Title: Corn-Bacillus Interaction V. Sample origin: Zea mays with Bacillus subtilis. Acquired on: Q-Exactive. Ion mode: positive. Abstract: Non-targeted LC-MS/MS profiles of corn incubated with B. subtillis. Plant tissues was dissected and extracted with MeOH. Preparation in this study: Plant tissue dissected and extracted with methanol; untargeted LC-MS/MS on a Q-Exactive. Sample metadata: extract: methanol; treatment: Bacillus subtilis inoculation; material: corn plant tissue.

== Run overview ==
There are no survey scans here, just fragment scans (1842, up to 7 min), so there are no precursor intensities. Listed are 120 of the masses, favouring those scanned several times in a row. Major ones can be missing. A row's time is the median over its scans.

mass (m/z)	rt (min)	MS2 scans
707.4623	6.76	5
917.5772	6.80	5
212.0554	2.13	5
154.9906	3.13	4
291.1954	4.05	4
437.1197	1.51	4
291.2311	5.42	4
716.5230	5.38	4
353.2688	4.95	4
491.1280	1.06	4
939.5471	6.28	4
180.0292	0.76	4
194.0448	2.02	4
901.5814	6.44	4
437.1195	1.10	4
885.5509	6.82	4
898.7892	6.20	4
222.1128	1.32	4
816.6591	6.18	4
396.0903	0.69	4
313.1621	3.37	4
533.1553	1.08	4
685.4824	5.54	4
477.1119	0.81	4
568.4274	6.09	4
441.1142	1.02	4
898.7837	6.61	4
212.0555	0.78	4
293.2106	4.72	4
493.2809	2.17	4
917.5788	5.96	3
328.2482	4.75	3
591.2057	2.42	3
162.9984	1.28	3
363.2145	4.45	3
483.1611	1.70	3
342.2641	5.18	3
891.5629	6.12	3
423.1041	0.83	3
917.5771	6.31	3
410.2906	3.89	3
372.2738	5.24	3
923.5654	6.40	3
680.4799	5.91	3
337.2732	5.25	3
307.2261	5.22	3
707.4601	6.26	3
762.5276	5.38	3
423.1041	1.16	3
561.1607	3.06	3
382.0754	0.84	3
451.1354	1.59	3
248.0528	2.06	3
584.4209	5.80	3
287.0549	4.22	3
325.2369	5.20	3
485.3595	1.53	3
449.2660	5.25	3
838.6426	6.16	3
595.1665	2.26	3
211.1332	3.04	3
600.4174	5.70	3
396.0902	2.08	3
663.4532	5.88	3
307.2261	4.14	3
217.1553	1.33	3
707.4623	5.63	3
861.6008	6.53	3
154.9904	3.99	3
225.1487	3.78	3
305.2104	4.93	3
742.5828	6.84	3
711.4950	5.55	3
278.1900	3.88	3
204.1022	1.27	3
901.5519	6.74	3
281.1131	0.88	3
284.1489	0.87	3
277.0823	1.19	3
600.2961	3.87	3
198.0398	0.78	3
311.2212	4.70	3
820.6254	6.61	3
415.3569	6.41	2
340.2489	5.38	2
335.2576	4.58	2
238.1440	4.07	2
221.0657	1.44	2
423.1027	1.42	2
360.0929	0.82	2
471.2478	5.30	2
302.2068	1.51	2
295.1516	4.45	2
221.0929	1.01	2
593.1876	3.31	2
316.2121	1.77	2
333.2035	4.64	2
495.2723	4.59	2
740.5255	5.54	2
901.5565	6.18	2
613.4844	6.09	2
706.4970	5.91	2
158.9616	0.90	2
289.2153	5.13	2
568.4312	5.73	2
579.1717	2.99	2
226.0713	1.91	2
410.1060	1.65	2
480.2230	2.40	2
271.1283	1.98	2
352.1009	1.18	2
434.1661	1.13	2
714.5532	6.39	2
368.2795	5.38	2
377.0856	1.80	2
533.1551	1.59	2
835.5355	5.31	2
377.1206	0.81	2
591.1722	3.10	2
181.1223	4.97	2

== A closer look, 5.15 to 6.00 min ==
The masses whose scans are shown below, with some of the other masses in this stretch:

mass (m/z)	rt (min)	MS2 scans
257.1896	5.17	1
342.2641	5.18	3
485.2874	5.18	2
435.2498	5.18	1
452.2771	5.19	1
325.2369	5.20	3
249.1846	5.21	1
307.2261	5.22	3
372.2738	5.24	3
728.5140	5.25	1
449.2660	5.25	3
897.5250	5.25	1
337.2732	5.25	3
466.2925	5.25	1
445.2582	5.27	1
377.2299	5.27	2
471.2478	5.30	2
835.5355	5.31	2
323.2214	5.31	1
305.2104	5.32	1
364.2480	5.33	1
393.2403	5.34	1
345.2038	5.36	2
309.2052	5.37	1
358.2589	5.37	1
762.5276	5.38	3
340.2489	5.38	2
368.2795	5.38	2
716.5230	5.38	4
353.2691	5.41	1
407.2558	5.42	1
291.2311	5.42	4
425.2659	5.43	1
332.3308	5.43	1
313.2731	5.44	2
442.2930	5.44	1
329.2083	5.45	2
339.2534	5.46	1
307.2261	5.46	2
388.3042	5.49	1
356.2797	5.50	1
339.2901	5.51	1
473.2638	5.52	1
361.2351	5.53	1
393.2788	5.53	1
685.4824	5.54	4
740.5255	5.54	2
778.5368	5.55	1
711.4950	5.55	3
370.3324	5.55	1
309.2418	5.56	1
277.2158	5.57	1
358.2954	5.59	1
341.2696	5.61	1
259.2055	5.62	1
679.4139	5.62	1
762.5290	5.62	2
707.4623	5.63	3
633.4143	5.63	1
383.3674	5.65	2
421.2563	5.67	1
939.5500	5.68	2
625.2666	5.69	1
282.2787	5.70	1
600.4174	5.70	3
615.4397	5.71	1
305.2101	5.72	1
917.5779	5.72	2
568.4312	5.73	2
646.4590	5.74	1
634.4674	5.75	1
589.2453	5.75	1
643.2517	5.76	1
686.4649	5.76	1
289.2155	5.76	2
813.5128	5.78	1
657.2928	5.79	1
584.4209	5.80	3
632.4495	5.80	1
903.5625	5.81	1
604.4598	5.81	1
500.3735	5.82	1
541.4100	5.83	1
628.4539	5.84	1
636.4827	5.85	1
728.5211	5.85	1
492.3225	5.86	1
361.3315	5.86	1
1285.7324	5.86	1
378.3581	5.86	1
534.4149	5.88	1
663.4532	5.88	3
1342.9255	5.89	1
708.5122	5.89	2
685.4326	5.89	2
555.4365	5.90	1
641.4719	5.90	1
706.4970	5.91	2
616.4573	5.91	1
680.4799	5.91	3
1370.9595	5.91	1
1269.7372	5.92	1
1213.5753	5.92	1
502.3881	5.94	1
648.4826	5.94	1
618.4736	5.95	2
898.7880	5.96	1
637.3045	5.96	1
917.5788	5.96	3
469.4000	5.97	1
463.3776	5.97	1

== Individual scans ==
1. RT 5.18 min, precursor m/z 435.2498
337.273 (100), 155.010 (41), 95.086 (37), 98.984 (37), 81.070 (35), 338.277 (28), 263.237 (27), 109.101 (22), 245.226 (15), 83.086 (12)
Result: A weak lead: LPA 18:2, C21H39O7P, [M+H]+.
Peak formulas, by exact mass: 81.070 C6H9+ | 83.086 C6H11+ | 95.086 C7H11+ | 98.984 H4O4P+ | 109.101 C8H13+ | 155.010 C3H8O5P+ | 245.226 C18H29+ | 263.237 C18H31O+ (loss of C3H9O6P) | 337.273 C21H37O3+ (loss of H3PO4)

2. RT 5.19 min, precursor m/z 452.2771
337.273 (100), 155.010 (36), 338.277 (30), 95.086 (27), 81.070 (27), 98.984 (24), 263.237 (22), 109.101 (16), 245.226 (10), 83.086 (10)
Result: Appears at about the same time as scan 1, and together they fit one molecule, C21H39O7P, as [M+H]+ there and [M+NH4]+ here. So this ion is probably C21H43NO7P+.
Peak formulas, by exact mass: 81.070 C6H9+ | 83.086 C6H11+ | 95.086 C7H11+ | 98.984 H4O4P+ | 109.101 C8H13+ | 155.010 C3H8O5P+ | 245.226 C18H29+ | 263.237 C18H31O+

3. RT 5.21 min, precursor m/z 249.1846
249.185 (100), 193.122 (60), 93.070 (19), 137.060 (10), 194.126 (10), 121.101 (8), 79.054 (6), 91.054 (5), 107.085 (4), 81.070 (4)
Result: Likely formula C16H24O2 ([M+H]+, ion C16H25O2+).
Peak formulas, by exact mass: 79.054 C6H7+ (loss of C10H18O2) | 81.070 C6H9+ (loss of C10H16O2) | 91.054 C7H7+ (loss of C9H18O2) | 93.070 C7H9+ (loss of C9H16O2) | 107.085 C8H11+ (loss of C8H14O2) | 121.101 C9H13+ (loss of C7H12O2) | 137.060 C8H9O2+ (loss of C8H16) | 193.122 C12H17O2+ (loss of C4H8) | 249.185 C16H25O2+ precursor

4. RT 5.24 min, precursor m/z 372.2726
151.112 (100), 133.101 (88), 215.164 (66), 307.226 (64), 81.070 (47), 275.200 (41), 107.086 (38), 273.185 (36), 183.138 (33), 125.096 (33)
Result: Likely formula C20H34O5 ([M+NH4]+, ion C20H38NO5+). A better scan would help confirm this.
Peak formulas, by exact mass: 81.070 C6H9+ | 107.086 C8H11+ | 125.096 C8H13O+ | 133.101 C10H13+ | 151.112 C10H15O+ | 183.138 C11H19O2+ (loss of C9H19NO3) | 215.164 C12H23O3+ (loss of C8H15NO2) | 273.185 C18H25O2+ | 275.200 C18H27O2+ | 307.226 C19H31O3+

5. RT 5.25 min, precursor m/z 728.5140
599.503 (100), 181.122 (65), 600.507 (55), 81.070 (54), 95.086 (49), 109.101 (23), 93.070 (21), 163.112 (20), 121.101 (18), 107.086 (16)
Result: Fragments with one fitting formula: 121.101 C9H13+, 109.101 C8H13+, 107.086 C8H11+, 95.086 C7H11+, 93.070 C7H9+, 81.070 C6H9+. Ranked ion formulas (unconfirmed): C40H76NO6P2+ 0.33. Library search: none.

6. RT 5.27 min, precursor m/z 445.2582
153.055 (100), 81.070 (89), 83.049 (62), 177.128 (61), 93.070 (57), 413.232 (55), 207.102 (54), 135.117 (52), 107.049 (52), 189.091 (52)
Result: Composition C26H37O6+; not identified further.
Peak formulas, by exact mass: 81.070 C6H9+ | 83.049 C5H7O+ | 93.070 C7H9+ | 107.049 C7H7O+ | 135.117 C10H15+ | 153.055 C8H9O3+ | 177.128 C12H17O+ | 189.091 C12H13O2+ | 207.102 C12H15O3+ | 413.232 C25H33O5+ (loss of CH4O)

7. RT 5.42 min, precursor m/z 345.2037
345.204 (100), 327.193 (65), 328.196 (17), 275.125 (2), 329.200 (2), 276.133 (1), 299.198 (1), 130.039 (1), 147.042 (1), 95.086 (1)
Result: Likely formula C19H30O4 ([M+Na]+, ion C19H30NaO4+).
Peak formulas, by exact mass: 327.193 C19H28NaO3+ (loss of H2O) | 345.204 C19H30NaO4+ precursor

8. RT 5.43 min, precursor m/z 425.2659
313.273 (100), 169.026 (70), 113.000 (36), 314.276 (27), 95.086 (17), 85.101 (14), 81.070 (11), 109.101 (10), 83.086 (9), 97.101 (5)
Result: [M+H]+ of C20H41O7P; a weak lead is CCCCCCCCCCCCCCCC(=O)OCC(O)COP(=O)(O)OC or something close to it.
Peak formulas, by exact mass: 81.070 C6H9+ | 83.086 C6H11+ | 85.101 C6H13+ | 95.086 C7H11+ | 97.101 C7H13+ | 109.101 C8H13+ | 113.000 CH6O4P+ | 169.026 C4H10O5P+ | 313.273 C19H37O3+ (loss of CH5O4P)

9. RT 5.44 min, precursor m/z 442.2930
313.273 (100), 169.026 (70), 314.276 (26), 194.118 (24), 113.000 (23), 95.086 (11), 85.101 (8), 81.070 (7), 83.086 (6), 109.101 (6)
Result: Appears at about the same time as scan 8, and together they fit one molecule, C20H41O7P, as [M+H]+ there and [M+NH4]+ here. The ion is then C20H45NO7P+.
Peak formulas, by exact mass: 81.070 C6H9+ | 83.086 C6H11+ | 85.101 C6H13+ | 95.086 C7H11+ | 109.101 C8H13+ | 113.000 CH6O4P+ | 169.026 C4H10O5P+ | 194.118 C11H16NO2+ | 313.273 C19H37O3+

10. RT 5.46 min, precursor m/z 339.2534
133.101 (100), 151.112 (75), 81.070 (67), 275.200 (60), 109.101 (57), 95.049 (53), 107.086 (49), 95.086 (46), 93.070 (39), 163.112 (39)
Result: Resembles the [M+H-H2O]+ spectrum of FA 18:2;O3 (m/z 311.2217); the precursor differs by +C2H4. Ion formula C20H35O4+. The scaffold is a hypothesis.
Peak formulas, by exact mass: 81.070 C6H9+ | 93.070 C7H9+ | 95.049 C6H7O+ | 95.086 C7H11+ | 107.086 C8H11+ | 109.101 C8H13+ | 133.101 C10H13+ | 151.112 C10H15O+ (loss of C10H20O3) | 163.112 C11H15O+ (loss of C9H20O3) | 275.200 C18H27O2+

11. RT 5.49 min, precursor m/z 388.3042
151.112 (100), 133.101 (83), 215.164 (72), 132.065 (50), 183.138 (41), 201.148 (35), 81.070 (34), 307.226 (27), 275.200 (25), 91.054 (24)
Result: Composition C21H42NO5+; not identified further.
Peak formulas, by exact mass: 81.070 C6H9+ | 91.054 C7H7+ | 133.101 C10H13+ | 151.112 C10H15O+ | 183.138 C11H19O2+ | 201.148 C11H21O3+ (loss of C10H21NO2) | 215.164 C12H23O3+ (loss of C9H19NO2) | 275.200 C18H27O2+ | 307.226 C19H31O3+

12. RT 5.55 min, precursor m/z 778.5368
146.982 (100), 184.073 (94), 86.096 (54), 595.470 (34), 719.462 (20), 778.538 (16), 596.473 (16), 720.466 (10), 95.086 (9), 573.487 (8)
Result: Composition C42H78NNaO8P+; not identified further.
Peak formulas, by exact mass: 86.096 C5H12N+ | 95.086 C7H11+ | 146.982 C2H5NaO4P+ | 719.462 C39H69NaO8P+ (loss of C3H9N) | 720.466 C39H70NaO8P+• | 778.538 C42H78NNaO8P+ precursor

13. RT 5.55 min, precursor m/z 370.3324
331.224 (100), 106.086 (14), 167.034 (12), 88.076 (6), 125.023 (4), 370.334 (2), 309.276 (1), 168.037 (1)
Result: Composition C22H44NO3+; not identified further. A better scan would help confirm this. Much of the strong signal is not assigned to this ion.

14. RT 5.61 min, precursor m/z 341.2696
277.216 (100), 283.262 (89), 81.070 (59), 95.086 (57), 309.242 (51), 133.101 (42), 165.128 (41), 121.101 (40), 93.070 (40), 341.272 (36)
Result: Likely formula C20H36O4 ([M+H]+, ion C20H37O4+).
Peak formulas, by exact mass: 81.070 C6H9+ | 93.070 C7H9+ | 95.086 C7H11+ | 121.101 C9H13+ | 133.101 C10H13+ | 165.128 C11H17O+ (loss of C9H20O3) | 277.216 C18H29O2+ | 283.262 C18H35O2+ (loss of C2H2O2) | 309.242 C19H33O3+ (loss of CH4O) | 341.272 C20H37O4+ precursor

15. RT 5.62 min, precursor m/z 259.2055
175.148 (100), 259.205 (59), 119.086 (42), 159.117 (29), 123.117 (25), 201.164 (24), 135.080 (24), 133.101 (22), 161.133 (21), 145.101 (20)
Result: Composition C18H27O+; not identified further.
Peak formulas, by exact mass: 119.086 C9H11+ (loss of C9H16O) | 123.117 C9H15+ (loss of C9H12O) | 133.101 C10H13+ (loss of C8H14O) | 135.080 C9H11O+ (loss of C9H16) | 145.101 C11H13+ (loss of C7H14O) | 159.117 C12H15+ (loss of C6H12O) | 161.133 C12H17+ (loss of C6H10O) | 175.148 C13H19+ (loss of C5H8O) | 201.164 C15H21+ (loss of C3H6O) | 259.205 C18H27O+ precursor

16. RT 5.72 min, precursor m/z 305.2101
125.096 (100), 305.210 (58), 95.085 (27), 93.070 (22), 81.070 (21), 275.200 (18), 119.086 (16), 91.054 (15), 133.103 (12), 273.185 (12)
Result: Composition C19H29O3+; not identified further.
Peak formulas, by exact mass: 81.070 C6H9+ | 91.054 C7H7+ | 93.070 C7H9+ | 95.085 C7H11+ | 119.086 C9H11+ (loss of C10H18O3) | 125.096 C8H13O+ (loss of C11H16O2) | 273.185 C18H25O2+ (loss of CH4O) | 275.200 C18H27O2+ (loss of CH2O) | 305.210 C19H29O3+ precursor

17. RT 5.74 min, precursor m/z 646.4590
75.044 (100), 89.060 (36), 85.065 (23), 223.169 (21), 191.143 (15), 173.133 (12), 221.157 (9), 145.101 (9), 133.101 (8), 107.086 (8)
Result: Fragments with one fitting formula: 173.133 C13H17+, 145.101 C11H13+, 133.101 C10H13+, 107.086 C8H11+, 89.060 C4H9O2+, 75.044 C3H7O2+. No formula scored well. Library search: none.

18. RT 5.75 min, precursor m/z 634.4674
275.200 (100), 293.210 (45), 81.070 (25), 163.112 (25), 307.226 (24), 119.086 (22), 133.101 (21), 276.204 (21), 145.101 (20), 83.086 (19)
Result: Best ion formula, uncertain: C37H64NO7+.
Peak formulas, by exact mass: 81.070 C6H9+ | 83.086 C6H11+ | 119.086 C9H11+ | 133.101 C10H13+ | 145.101 C11H13+ | 163.112 C11H15O+ | 275.200 C18H27O2+ | 293.210 C18H29O3+ | 307.226 C19H31O3+

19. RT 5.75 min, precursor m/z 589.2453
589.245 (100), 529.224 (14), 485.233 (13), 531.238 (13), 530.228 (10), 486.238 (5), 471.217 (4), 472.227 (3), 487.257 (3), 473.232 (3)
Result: Precursor loses C2H4O2 to 529.224. No formula scored well. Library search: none.

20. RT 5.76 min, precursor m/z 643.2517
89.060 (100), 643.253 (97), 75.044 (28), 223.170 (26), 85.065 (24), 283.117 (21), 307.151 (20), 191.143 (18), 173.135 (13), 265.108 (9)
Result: Fragments with one fitting formula: 89.060 C4H9O2+, 75.044 C3H7O2+. No formula scored well. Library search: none.

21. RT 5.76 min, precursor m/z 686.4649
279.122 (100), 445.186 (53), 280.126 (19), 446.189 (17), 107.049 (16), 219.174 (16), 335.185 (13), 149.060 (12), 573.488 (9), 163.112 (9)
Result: Likely formula C40H60O8 ([M+NH4]+, ion C40H64NO8+). Likely class: Benzene and substituted derivatives.
Possible structures for C40H60O8 [M+NH4]+ (probability): CC(C)(C)c1cc(CCC(=O)OCC2(COC(=O)CCc3cc(C(C)(C)C)c(O)c(C(C)(C)C)c3)COCOC2)cc(C(C)(C)C)c1O (in silico) (19%) | CC(COC=O)(COC(=O)CCc1cc(C(C)(C)C)c(O)c(C(C)(C)C)c1)COC(=O)CCc1cc(C(C)(C)C)c(O)c(C(C)(C)C)c1 (5%) | none of these (76%)
Peak formulas, by exact mass: 107.049 C7H7O+ | 149.060 C9H9O2+ | 163.112 C11H15O+ | 219.174 C15H23O+ | 279.122 C15H19O5+ | 335.185 C19H27O5+ | 445.186 C24H29O8+

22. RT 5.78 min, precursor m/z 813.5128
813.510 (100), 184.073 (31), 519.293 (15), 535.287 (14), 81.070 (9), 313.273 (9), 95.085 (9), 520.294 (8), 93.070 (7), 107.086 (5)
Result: Fragments with one fitting formula: 107.086 C8H11+, 95.085 C7H11+, 93.070 C7H9+, 81.070 C6H9+. No formula scored well. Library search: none.

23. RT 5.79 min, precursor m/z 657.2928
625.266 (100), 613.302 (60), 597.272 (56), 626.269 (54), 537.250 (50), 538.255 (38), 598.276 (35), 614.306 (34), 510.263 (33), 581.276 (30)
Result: Best ion formula, uncertain: C36H41N4O8+. A better scan would help confirm this.
Possible structures for C36H40N4O8 [M+H]+ (probability): Cc1c2[nH]c(c1CCC(=O)O)C=c1[nH]c(c(CCC(=O)O)c1C)=Cc1[nH]c(c(CCC(=O)O)c1C)C=c1[nH]c(c(CCC(=O)O)c1C)=C2 (27%) | COC(=O)Cc1c(CC(=O)OC)c2cc3nc(cc4[nH]c(cc5nc(cc1[nH]2)C(C)(C)C=5)c(CC(=O)OC)c4CC(=O)OC)C(C)(C)C=3 (8%) | Cc1c2[nH]c(c1CCC(=O)O)C=c1[nH]c(c(CCC(=O)O)c1C)=Cc1[nH]c(c(C)c1CCC(=O)O)C=c1[nH]c(c(CCC(=O)O)c1C)=C2 (3%) | none of these (62%)
Peak formulas, by exact mass: 538.255 C29H36N3O7+ (loss of C7H5NO) | 581.276 C34H37N4O5+ (loss of C2H4O3) | 597.272 C34H37N4O6+ (loss of C2H4O2) | 598.276 C34H38N4O6+• | 613.302 C35H41N4O6+ (loss of CO2) | 625.266 C35H37N4O7+ (loss of CH4O)

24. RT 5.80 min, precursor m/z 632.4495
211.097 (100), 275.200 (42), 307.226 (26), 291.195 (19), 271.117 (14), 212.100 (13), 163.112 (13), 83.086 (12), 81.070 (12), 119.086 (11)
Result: Fragments with one fitting formula: 119.086 C9H11+, 83.086 C6H11+, 81.070 C6H9+. Ranked ion formulas (unconfirmed): C37H62NO7+ 0.12. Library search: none.

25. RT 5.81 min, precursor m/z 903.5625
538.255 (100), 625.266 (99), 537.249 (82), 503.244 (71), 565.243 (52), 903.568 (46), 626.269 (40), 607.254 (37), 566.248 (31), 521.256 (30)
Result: Best ion formula, uncertain: C55H75N4O7+. A better scan would help confirm this.
Possible structures for C55H74N4O7 [M+H]+ (probability): C=Cc1c(C)c2cc3nc(c4c5nc(cc6[nH]c(cc1[nH]2)c(C)c6CC)C(C)=C5C(=O)OC4(O)C(=O)OC)C(CCC(=O)OCC=C(C)CCCC(C)CCCC(C)CCCC(C)C)C3C (10%) | none of these (90%)
Peak formulas, by exact mass: 537.249 C32H33N4O4+ | 565.243 C33H33N4O5+ | 607.254 C35H35N4O6+ | 625.266 C35H37N4O7+ | 903.568 C55H75N4O7+ precursor

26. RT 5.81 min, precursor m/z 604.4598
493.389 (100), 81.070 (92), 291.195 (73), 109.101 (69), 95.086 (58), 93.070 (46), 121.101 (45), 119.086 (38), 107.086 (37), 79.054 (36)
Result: Fragments with one fitting formula: 121.101 C9H13+, 119.086 C9H11+, 109.101 C8H13+, 107.086 C8H11+, 95.086 C7H11+, 93.070 C7H9+, 81.070 C6H9+, 79.054 C6H7+. No formula scored well. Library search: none.

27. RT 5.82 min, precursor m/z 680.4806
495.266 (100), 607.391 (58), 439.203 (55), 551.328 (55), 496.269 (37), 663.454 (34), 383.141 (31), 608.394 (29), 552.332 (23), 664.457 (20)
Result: [M+NH4]+ of C42H63O4P, probably Tris(2,4-di-tert-butylphenyl)phosphate, CC(C)(C)c1ccc(OP(=O)(Oc2ccc(C(C)(C)C)cc2C(C)(C)C)Oc2ccc(C(C)(C)C)cc2C(C)(C)C)c(C(C)(C)C)c1. Likely class: Organic phosphoric acids and derivatives.
Possible structures for C42H63O4P [M+NH4]+ (probability): Tris(2,4-di-tert-butylphenyl)phosphate, CC(C)(C)c1ccc(OP(=O)(Oc2ccc(C(C)(C)C)cc2C(C)(C)C)Oc2ccc(C(C)(C)C)cc2C(C)(C)C)c(C(C)(C)C)c1 (86%) | none of these (14%)
Peak formulas, by exact mass: 383.141 C22H24O4P+ | 439.203 C26H32O4P+ | 495.266 C30H40O4P+ (loss of C12H27N) | 551.328 C34H48O4P+ (loss of C8H19N) | 607.391 C38H56O4P+ (loss of C4H11N) | 663.454 C42H64O4P+ (loss of NH3)

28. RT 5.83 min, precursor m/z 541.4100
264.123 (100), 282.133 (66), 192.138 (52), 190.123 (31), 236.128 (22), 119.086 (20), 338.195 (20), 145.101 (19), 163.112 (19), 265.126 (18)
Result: Fragments with one fitting formula: 145.101 C11H13+, 119.086 C9H11+. No formula scored well. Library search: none.

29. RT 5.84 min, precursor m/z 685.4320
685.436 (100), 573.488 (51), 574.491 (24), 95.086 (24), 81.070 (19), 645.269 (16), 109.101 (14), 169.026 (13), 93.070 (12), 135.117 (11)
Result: Comes out with scan 27, and together they fit one molecule, C42H63O4P, as [M+NH4]+ there and [M+Na]+ here. The ion is then C42H63NaO4P+.
Peak formulas, by exact mass: 81.070 C6H9+ | 93.070 C7H9+ | 95.086 C7H11+ | 109.101 C8H13+ | 135.117 C10H15+ | 685.436 C42H63NaO4P+ precursor

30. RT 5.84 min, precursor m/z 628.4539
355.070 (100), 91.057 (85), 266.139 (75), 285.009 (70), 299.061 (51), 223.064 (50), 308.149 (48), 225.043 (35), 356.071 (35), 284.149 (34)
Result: Best ion formula, uncertain: C36H63NNaO6+. This ion alone may not settle the call. Much of the strong signal is not assigned to this ion.

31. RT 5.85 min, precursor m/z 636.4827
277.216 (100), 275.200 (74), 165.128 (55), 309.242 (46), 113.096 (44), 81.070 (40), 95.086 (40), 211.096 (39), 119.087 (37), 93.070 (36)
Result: Best ion formula, uncertain: C37H66NO7+.
Peak formulas, by exact mass: 81.070 C6H9+ | 93.070 C7H9+ | 95.086 C7H11+ | 113.096 C7H13O+ | 165.128 C11H17O+ | 211.096 C11H15O4+ | 275.200 C18H27O2+ | 277.216 C18H29O2+ | 309.242 C19H33O3+

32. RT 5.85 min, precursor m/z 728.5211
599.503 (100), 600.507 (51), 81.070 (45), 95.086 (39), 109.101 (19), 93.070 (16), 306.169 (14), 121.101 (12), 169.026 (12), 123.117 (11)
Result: [M+NH4]+ of C40H71O8P; probably CCCCCC=CCC=CCCCCCCCC(=O)OCC(COP(=O)(O)OC)OC(=O)CCCCCCCC=CCC=CCCCCC or a near isomer.
Peak formulas, by exact mass: 81.070 C6H9+ | 93.070 C7H9+ | 95.086 C7H11+ | 109.101 C8H13+ | 121.101 C9H13+ | 123.117 C9H15+ | 169.026 C4H10O5P+ | 306.169 C17H24NO4+ | 599.503 C39H67O4+

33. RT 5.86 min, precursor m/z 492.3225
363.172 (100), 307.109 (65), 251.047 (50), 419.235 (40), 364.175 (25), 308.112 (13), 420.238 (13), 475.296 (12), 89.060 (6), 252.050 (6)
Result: [M+NH4]+ of C28H43O4P; best candidate, uncertain: bis(2,4-ditert-butylphenyl) hydrogen phosphate, CC(C)(C)c1ccc(OP(=O)(O)Oc2ccc(C(C)(C)C)cc2C(C)(C)C)c(C(C)(C)C)c1.
Possible structures for C28H43O4P [M+NH4]+ (probability): bis(2,4-ditert-butylphenyl) hydrogen phosphate, CC(C)(C)c1ccc(OP(=O)(O)Oc2ccc(C(C)(C)C)cc2C(C)(C)C)c(C(C)(C)C)c1 (63%) | bis(2,6-ditert-butylphenyl) hydrogen phosphate, CC(C)(C)c1cccc(C(C)(C)C)c1OP(=O)(O)Oc1c(C(C)(C)C)cccc1C(C)(C)C (4%) | bis(3,5-ditert-butylphenyl) hydrogen phosphate, CC(C)(C)c1cc(OP(=O)(O)Oc2cc(C(C)(C)C)cc(C(C)(C)C)c2)cc(C(C)(C)C)c1 (3%) | none of these (30%)
Peak formulas, by exact mass: 251.047 C12H12O4P+ | 307.109 C16H20O4P+ (loss of C12H27N) | 363.172 C20H28O4P+ (loss of C8H19N) | 419.235 C24H36O4P+ (loss of C4H11N) | 475.296 C28H44O4P+ (loss of NH3)

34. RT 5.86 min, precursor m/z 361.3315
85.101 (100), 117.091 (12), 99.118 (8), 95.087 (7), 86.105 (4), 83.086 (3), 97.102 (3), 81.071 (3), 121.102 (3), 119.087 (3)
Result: Likely formula C21H44O4 ([M+H]+, ion C21H45O4+).
Possible structures for C21H44O4 [M+H]+ (probability): 2-[2-(2-pentadecoxyethoxy)ethoxy]ethanol, CCCCCCCCCCCCCCCOCCOCCOCCO (16%) | 1-[1-(1-dodecoxypropan-2-yloxy)propan-2-yloxy]propan-2-ol, CCCCCCCCCCCCOCC(C)OCC(C)OCC(C)O (3%) | none of these (81%)
Peak formulas, by exact mass: 85.101 C6H13+ | 95.087 C7H11+ | 99.118 C7H15+ | 117.091 C6H13O2+

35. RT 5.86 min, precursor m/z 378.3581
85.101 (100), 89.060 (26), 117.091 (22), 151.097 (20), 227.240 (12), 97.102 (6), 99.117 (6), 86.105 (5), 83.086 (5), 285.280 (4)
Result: Comes out with scan 34, and the two masses fit one molecule, C21H44O4, as [M+H]+ there and [M+NH4]+ here. [M+NH4]+ of C21H44O4; a weak lead is 1-[1-(1-dodecoxypropan-2-yloxy)propan-2-yloxy]propan-2-ol, CCCCCCCCCCCCOCC(C)OCC(C)OCC(C)O or something close to it. Likely class: Organooxygen compounds.
Peak formulas, by exact mass: 83.086 C6H11+ | 85.101 C6H13+ | 97.102 C7H13+ | 99.117 C7H15+ | 117.091 C6H13O2+ | 151.097 C6H15O4+ | 285.280 C18H37O2+

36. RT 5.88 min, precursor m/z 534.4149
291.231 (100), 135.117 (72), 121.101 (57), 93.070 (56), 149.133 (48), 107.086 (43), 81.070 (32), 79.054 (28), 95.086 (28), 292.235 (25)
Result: Best ion formula, uncertain: C32H56NO5+.
Peak formulas, by exact mass: 79.054 C6H7+ | 81.070 C6H9+ | 93.070 C7H9+ | 95.086 C7H11+ | 107.086 C8H11+ | 121.101 C9H13+ | 135.117 C10H15+ | 149.133 C11H17+ | 291.231 C19H31O2+

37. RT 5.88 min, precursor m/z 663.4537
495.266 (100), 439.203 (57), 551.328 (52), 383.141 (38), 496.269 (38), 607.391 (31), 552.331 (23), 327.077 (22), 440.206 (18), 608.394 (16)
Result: Comes out with scan 27, and the two masses fit one molecule, C42H63O4P, as [M+NH4]+ there and [M+H]+ here. Tris(2,4-di-tert-butylphenyl)phosphate, C42H63O4P, [M+H]+, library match (level 2). SMILES CC(C)(C)c1ccc(OP(=O)(Oc2ccc(C(C)(C)C)cc2C(C)(C)C)Oc2ccc(C(C)(C)C)cc2C(C)(C)C)c(C(C)(C)C)c1.
Peak formulas, by exact mass: 327.077 C18H16O4P+ | 383.141 C22H24O4P+ | 439.203 C26H32O4P+ | 495.266 C30H40O4P+ (loss of C12H24) | 551.328 C34H48O4P+ (loss of C8H16) | 607.391 C38H56O4P+ (loss of C4H8)

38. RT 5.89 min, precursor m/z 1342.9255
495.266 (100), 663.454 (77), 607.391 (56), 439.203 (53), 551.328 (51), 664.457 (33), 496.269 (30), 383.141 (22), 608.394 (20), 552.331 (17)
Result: Appears at about the same time as scan 27, and the two masses fit one molecule, C42H63O4P, as [M+NH4]+ there and [2M+NH4]+ here. That would make the ion C84H130NO8P2+.

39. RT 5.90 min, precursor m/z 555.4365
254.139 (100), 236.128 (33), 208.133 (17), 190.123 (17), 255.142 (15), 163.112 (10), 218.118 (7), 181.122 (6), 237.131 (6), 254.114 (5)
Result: Best ion formula, uncertain: C31H59N2O6+.
Peak formulas, by exact mass: 163.112 C11H15O+ | 181.122 C11H17O2+ | 190.123 C12H16NO+ | 208.133 C12H18NO2+ | 218.118 C13H16NO2+ | 236.128 C13H18NO3+ | 254.139 C13H20NO4+

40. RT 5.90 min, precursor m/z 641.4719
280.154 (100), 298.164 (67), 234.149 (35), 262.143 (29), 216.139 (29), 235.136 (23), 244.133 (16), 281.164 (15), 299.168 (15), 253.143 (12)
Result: Best ion formula, uncertain: C35H65N2O8+.
Peak formulas, by exact mass: 216.139 C14H18NO+ | 234.149 C14H20NO2+ | 235.136 C17H17N+• | 244.133 C15H18NO2+ | 253.143 C14H21O4+ | 262.143 C15H20NO3+ | 280.154 C15H22NO4+ | 281.164 C18H21N2O+ | 298.164 C15H24NO5+

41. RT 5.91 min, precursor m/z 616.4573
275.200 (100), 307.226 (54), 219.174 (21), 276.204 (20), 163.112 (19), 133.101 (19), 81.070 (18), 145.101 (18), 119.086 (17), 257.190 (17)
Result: Ranked ion formulas (unconfirmed): C37H62NO6+ 0.52. Under C37H62NO6+: peaks explained: 307.226 C19H31O3+, 275.200 C18H27O2+, 257.190 C18H25O+, 219.174 C15H23O+, 163.112 C11H15O+, 145.101 C11H13+, 133.101 C10H13+, 119.086 C9H11+, 81.070 C6H9+. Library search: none.

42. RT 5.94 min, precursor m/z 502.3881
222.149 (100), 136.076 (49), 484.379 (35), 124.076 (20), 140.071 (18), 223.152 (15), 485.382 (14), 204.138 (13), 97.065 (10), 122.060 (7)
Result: Composition C31H52NO4+; not identified further.
Peak formulas, by exact mass: 97.065 C6H9O+ | 122.060 C7H8NO+ | 124.076 C7H10NO+ | 136.076 C8H10NO+ | 140.071 C7H10NO2+ | 204.138 C13H18NO+ | 222.149 C13H20NO2+ | 484.379 C31H50NO3+ (loss of H2O)

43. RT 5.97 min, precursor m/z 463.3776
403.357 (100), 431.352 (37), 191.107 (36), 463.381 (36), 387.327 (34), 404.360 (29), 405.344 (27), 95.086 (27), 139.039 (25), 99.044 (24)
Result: Likely formula C29H50O4 ([M+H]+, ion C29H51O4+).
Possible structures for C29H50O4 [M+H]+ (probability): CC(=O)C12OC(C)(CCCC(C)CCCC(C)CCCC(C)C)CCC1(O)C(=O)C(C)=C2C (7%) | Alpha-Tocospiro A, CC(=O)C1(O)C(C)=C(C)C(=O)C12CCC(C)(CCCC(C)CCCC(C)CCCC(C)C)O2 (4%) | none of these (89%)
Peak formulas, by exact mass: 95.086 C7H11+ | 99.044 C5H7O2+ | 139.039 C7H7O3+ | 191.107 C12H15O2+ | 387.327 C26H43O2+ (loss of C3H8O2) | 403.357 C27H47O2+ (loss of C2H4O2) | 431.352 C28H47O3+ (loss of CH4O) | 463.381 C29H51O4+ precursor

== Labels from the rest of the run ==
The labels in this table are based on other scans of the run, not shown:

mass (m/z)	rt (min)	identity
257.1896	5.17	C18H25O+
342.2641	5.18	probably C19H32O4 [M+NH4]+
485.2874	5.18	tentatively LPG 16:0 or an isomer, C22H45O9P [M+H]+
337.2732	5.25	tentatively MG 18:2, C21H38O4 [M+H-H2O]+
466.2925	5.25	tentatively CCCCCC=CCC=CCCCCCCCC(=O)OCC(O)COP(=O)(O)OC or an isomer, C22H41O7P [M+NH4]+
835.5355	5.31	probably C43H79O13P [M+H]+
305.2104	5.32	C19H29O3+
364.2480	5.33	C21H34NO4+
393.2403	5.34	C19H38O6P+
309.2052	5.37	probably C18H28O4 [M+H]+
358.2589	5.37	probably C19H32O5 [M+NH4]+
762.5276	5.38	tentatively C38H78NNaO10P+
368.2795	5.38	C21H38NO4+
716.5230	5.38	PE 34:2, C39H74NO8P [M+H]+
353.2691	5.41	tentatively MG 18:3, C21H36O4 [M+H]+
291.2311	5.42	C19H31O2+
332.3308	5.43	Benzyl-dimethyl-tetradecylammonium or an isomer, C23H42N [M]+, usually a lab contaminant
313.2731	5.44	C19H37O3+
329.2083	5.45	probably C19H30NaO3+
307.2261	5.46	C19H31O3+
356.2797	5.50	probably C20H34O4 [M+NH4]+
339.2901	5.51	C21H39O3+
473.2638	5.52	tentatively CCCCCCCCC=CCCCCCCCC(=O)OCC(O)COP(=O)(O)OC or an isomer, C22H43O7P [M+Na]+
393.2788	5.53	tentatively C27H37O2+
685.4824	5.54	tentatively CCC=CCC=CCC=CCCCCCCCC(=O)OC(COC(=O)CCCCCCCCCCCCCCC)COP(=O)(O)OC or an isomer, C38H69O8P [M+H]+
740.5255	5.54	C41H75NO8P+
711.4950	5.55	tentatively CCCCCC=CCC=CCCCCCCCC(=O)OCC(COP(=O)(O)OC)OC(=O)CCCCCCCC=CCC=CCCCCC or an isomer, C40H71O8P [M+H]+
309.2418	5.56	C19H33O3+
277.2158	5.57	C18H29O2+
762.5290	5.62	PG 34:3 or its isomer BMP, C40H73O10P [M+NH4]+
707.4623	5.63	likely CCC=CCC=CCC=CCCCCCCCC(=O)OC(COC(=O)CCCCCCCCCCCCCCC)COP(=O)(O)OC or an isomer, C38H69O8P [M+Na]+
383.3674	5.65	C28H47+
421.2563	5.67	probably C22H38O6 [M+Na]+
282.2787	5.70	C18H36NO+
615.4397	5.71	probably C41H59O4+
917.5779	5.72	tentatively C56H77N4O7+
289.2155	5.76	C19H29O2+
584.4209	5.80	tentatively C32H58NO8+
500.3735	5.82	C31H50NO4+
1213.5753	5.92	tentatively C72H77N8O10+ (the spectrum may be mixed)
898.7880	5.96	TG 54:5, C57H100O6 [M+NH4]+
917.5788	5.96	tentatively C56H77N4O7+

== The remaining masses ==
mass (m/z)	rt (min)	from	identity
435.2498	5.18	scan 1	tentatively LPA 18:2, C21H39O7P [M+H]+
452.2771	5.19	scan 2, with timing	probably [M+NH4]+ of the molecule that gives 435.2498 (tentatively LPA 18:2)
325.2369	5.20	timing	probably [M+H]+ of the molecule that gives 342.2641 (C19H32O4)
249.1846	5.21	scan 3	probably C16H24O2 [M+H]+
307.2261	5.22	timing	probably [M+H-H2O]+ of the molecule that gives 342.2641 (C19H32O4)
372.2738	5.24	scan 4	probably C20H34O5 [M+NH4]+
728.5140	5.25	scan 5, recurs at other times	unassigned (perhaps background, or a peak's tail)
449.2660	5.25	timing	probably [M+H]+ of the molecule that gives 466.2925 (tentatively CCCCCC=CCC=CCCCCCCCC(=O)OCC(O)COP(=O)(O)OC or an isomer)
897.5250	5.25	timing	probably [2M+H]+ of the molecule that gives 466.2925 (tentatively CCCCCC=CCC=CCCCCCCCC(=O)OCC(O)COP(=O)(O)OC or an isomer)
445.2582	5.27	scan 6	C26H37O6+
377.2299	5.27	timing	probably [M+Na]+ of the molecule that gives 372.2738 (C20H34O5)
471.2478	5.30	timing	probably [M+Na]+ of the molecule that gives 466.2925 (tentatively CCCCCC=CCC=CCCCCCCCC(=O)OCC(O)COP(=O)(O)OC or an isomer)
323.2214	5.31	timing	probably [M+H]+ of the molecule that gives 345.2038 (C19H30O4)
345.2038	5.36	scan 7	probably C19H30O4 [M+Na]+
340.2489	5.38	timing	probably [M+NH4]+ of the molecule that gives 345.2038 (C19H30O4)
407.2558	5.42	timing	probably [M+H-H2O]+ of the molecule that gives 425.2659 (tentatively CCCCCCCCCCCCCCCC(=O)OCC(O)COP(=O)(O)OC or an isomer)
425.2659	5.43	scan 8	tentatively CCCCCCCCCCCCCCCC(=O)OCC(O)COP(=O)(O)OC or an isomer, C20H41O7P [M+H]+
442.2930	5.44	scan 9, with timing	probably [M+NH4]+ of the molecule that gives 425.2659 (tentatively CCCCCCCCCCCCCCCC(=O)OCC(O)COP(=O)(O)OC or an isomer)
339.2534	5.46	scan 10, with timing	probably [M+H]+ of the molecule that gives 356.2797 (C20H34O4)
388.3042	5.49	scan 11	C21H42NO5+
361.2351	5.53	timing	probably [M+Na]+ of the molecule that gives 356.2797 (C20H34O4)
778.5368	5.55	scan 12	C42H78NNaO8P+
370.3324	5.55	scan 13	probably C22H44NO3+ (the spectrum may be mixed)
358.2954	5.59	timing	probably [M+NH4]+ of the molecule that gives 341.2696 (C20H36O4)
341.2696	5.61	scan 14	probably C20H36O4 [M+H]+
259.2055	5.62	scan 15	C18H27O+
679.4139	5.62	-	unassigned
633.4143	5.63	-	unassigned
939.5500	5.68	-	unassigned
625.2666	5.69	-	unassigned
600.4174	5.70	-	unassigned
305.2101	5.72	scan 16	C19H29O3+
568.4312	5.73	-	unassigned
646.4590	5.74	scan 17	unassigned
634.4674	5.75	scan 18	tentatively C37H64NO7+
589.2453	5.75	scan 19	unassigned
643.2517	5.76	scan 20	unassigned
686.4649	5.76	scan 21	probably C40H60O8 [M+NH4]+
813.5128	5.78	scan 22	unassigned
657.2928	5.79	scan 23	tentatively C36H41N4O8+
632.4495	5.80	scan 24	unassigned
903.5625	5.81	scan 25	tentatively C55H75N4O7+
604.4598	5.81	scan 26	unassigned
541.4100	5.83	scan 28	unassigned
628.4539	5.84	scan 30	tentatively C36H63NNaO6+ (the spectrum may be mixed)
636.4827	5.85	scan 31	tentatively C37H66NO7+
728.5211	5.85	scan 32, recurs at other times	likely CCCCCC=CCC=CCCCCCCCC(=O)OCC(COP(=O)(O)OC)OC(=O)CCCCCCCC=CCC=CCCCCC or an isomer, C40H71O8P [M+NH4]+ (perhaps background, or a peak's tail)
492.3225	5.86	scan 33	tentatively bis(2,4-ditert-butylphenyl) hydrogen phosphate, C28H43O4P [M+NH4]+, usually a lab contaminant
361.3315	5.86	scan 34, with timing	probably [M+H]+ of the molecule that gives 378.3581 (C21H44O4), usually a lab contaminant
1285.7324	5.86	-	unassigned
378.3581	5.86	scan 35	tentatively 1-[1-(1-dodecoxypropan-2-yloxy)propan-2-yloxy]propan-2-ol or an isomer, C21H44O4 [M+NH4]+, usually a lab contaminant
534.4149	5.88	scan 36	tentatively C32H56NO5+
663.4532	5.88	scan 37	putatively Tris(2,4-di-tert-butylphenyl)phosphate, C42H63O4P [M+H]+, usually a lab contaminant
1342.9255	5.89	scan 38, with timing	probably [2M+NH4]+ of the molecule that gives 663.4532 (putatively Tris(2,4-di-tert-butylphenyl)phosphate), usually a lab contaminant
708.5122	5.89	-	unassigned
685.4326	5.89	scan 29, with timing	probably [M+Na]+ of the molecule that gives 663.4532 (putatively Tris(2,4-di-tert-butylphenyl)phosphate), usually a lab contaminant
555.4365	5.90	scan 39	tentatively C31H59N2O6+
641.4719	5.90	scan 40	tentatively C35H65N2O8+
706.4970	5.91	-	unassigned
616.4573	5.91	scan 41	unassigned
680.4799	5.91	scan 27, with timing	probably [M+NH4]+ of the molecule that gives 663.4532 (putatively Tris(2,4-di-tert-butylphenyl)phosphate), usually a lab contaminant
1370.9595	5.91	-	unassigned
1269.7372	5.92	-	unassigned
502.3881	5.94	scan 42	C31H52NO4+
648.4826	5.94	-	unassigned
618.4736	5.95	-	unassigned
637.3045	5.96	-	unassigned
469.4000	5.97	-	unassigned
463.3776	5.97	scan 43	probably C29H50O4 [M+H]+

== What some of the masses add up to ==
- At 5.18 min, 3 masses probably come from one molecule, C19H32O4: 342.2641 [M+NH4]+, 325.2369 [M+H]+ and 307.2261 [M+H-H2O]+.
- At 5.18 min, 2 masses probably come from one molecule, tentatively LPA 18:2 (C21H39O7P): 435.2498 [M+H]+ and 452.2771 [M+NH4]+.
- At 5.24 min, 2 masses probably come from one molecule, C20H34O5: 372.2738 [M+NH4]+ and 377.2299 [M+Na]+.
- At 5.25 min, 4 masses probably come from one molecule, tentatively CCCCCC=CCC=CCCCCCCCC(=O)OCC(O)COP(=O)(O)OC or an isomer (C22H41O7P): 466.2925 [M+NH4]+, 449.2660 [M+H]+, 471.2478 [M+Na]+ and 897.5250 [2M+H]+.
- At 5.36 min, 3 masses probably come from one molecule, C19H30O4: 345.2038 [M+Na]+, 323.2214 [M+H]+ and 340.2489 [M+NH4]+.
- At 5.43 min, 3 masses probably come from one molecule, tentatively CCCCCCCCCCCCCCCC(=O)OCC(O)COP(=O)(O)OC or an isomer (C20H41O7P): 425.2659 [M+H]+, 442.2930 [M+NH4]+ and 407.2558 [M+H-H2O]+.
- At 5.50 min, 3 masses probably come from one molecule, C20H34O4: 356.2797 [M+NH4]+, 339.2534 [M+H]+ and 361.2351 [M+Na]+.
- At 5.61 min, 2 masses probably come from one molecule, C20H36O4: 341.2696 [M+H]+ and 358.2954 [M+NH4]+.
- At 5.86 min, 2 masses probably come from one molecule, tentatively 1-[1-(1-dodecoxypropan-2-yloxy)propan-2-yloxy]propan-2-ol or an isomer (C21H44O4), usually a lab contaminant: 378.3581 [M+NH4]+ and 361.3315 [M+H]+.
- At 5.88 min, 4 masses probably come from one molecule, putatively Tris(2,4-di-tert-butylphenyl)phosphate (C42H63O4P), usually a lab contaminant: 663.4532 [M+H]+, 685.4326 [M+Na]+, 680.4799 [M+NH4]+ and 1342.9255 [2M+NH4]+.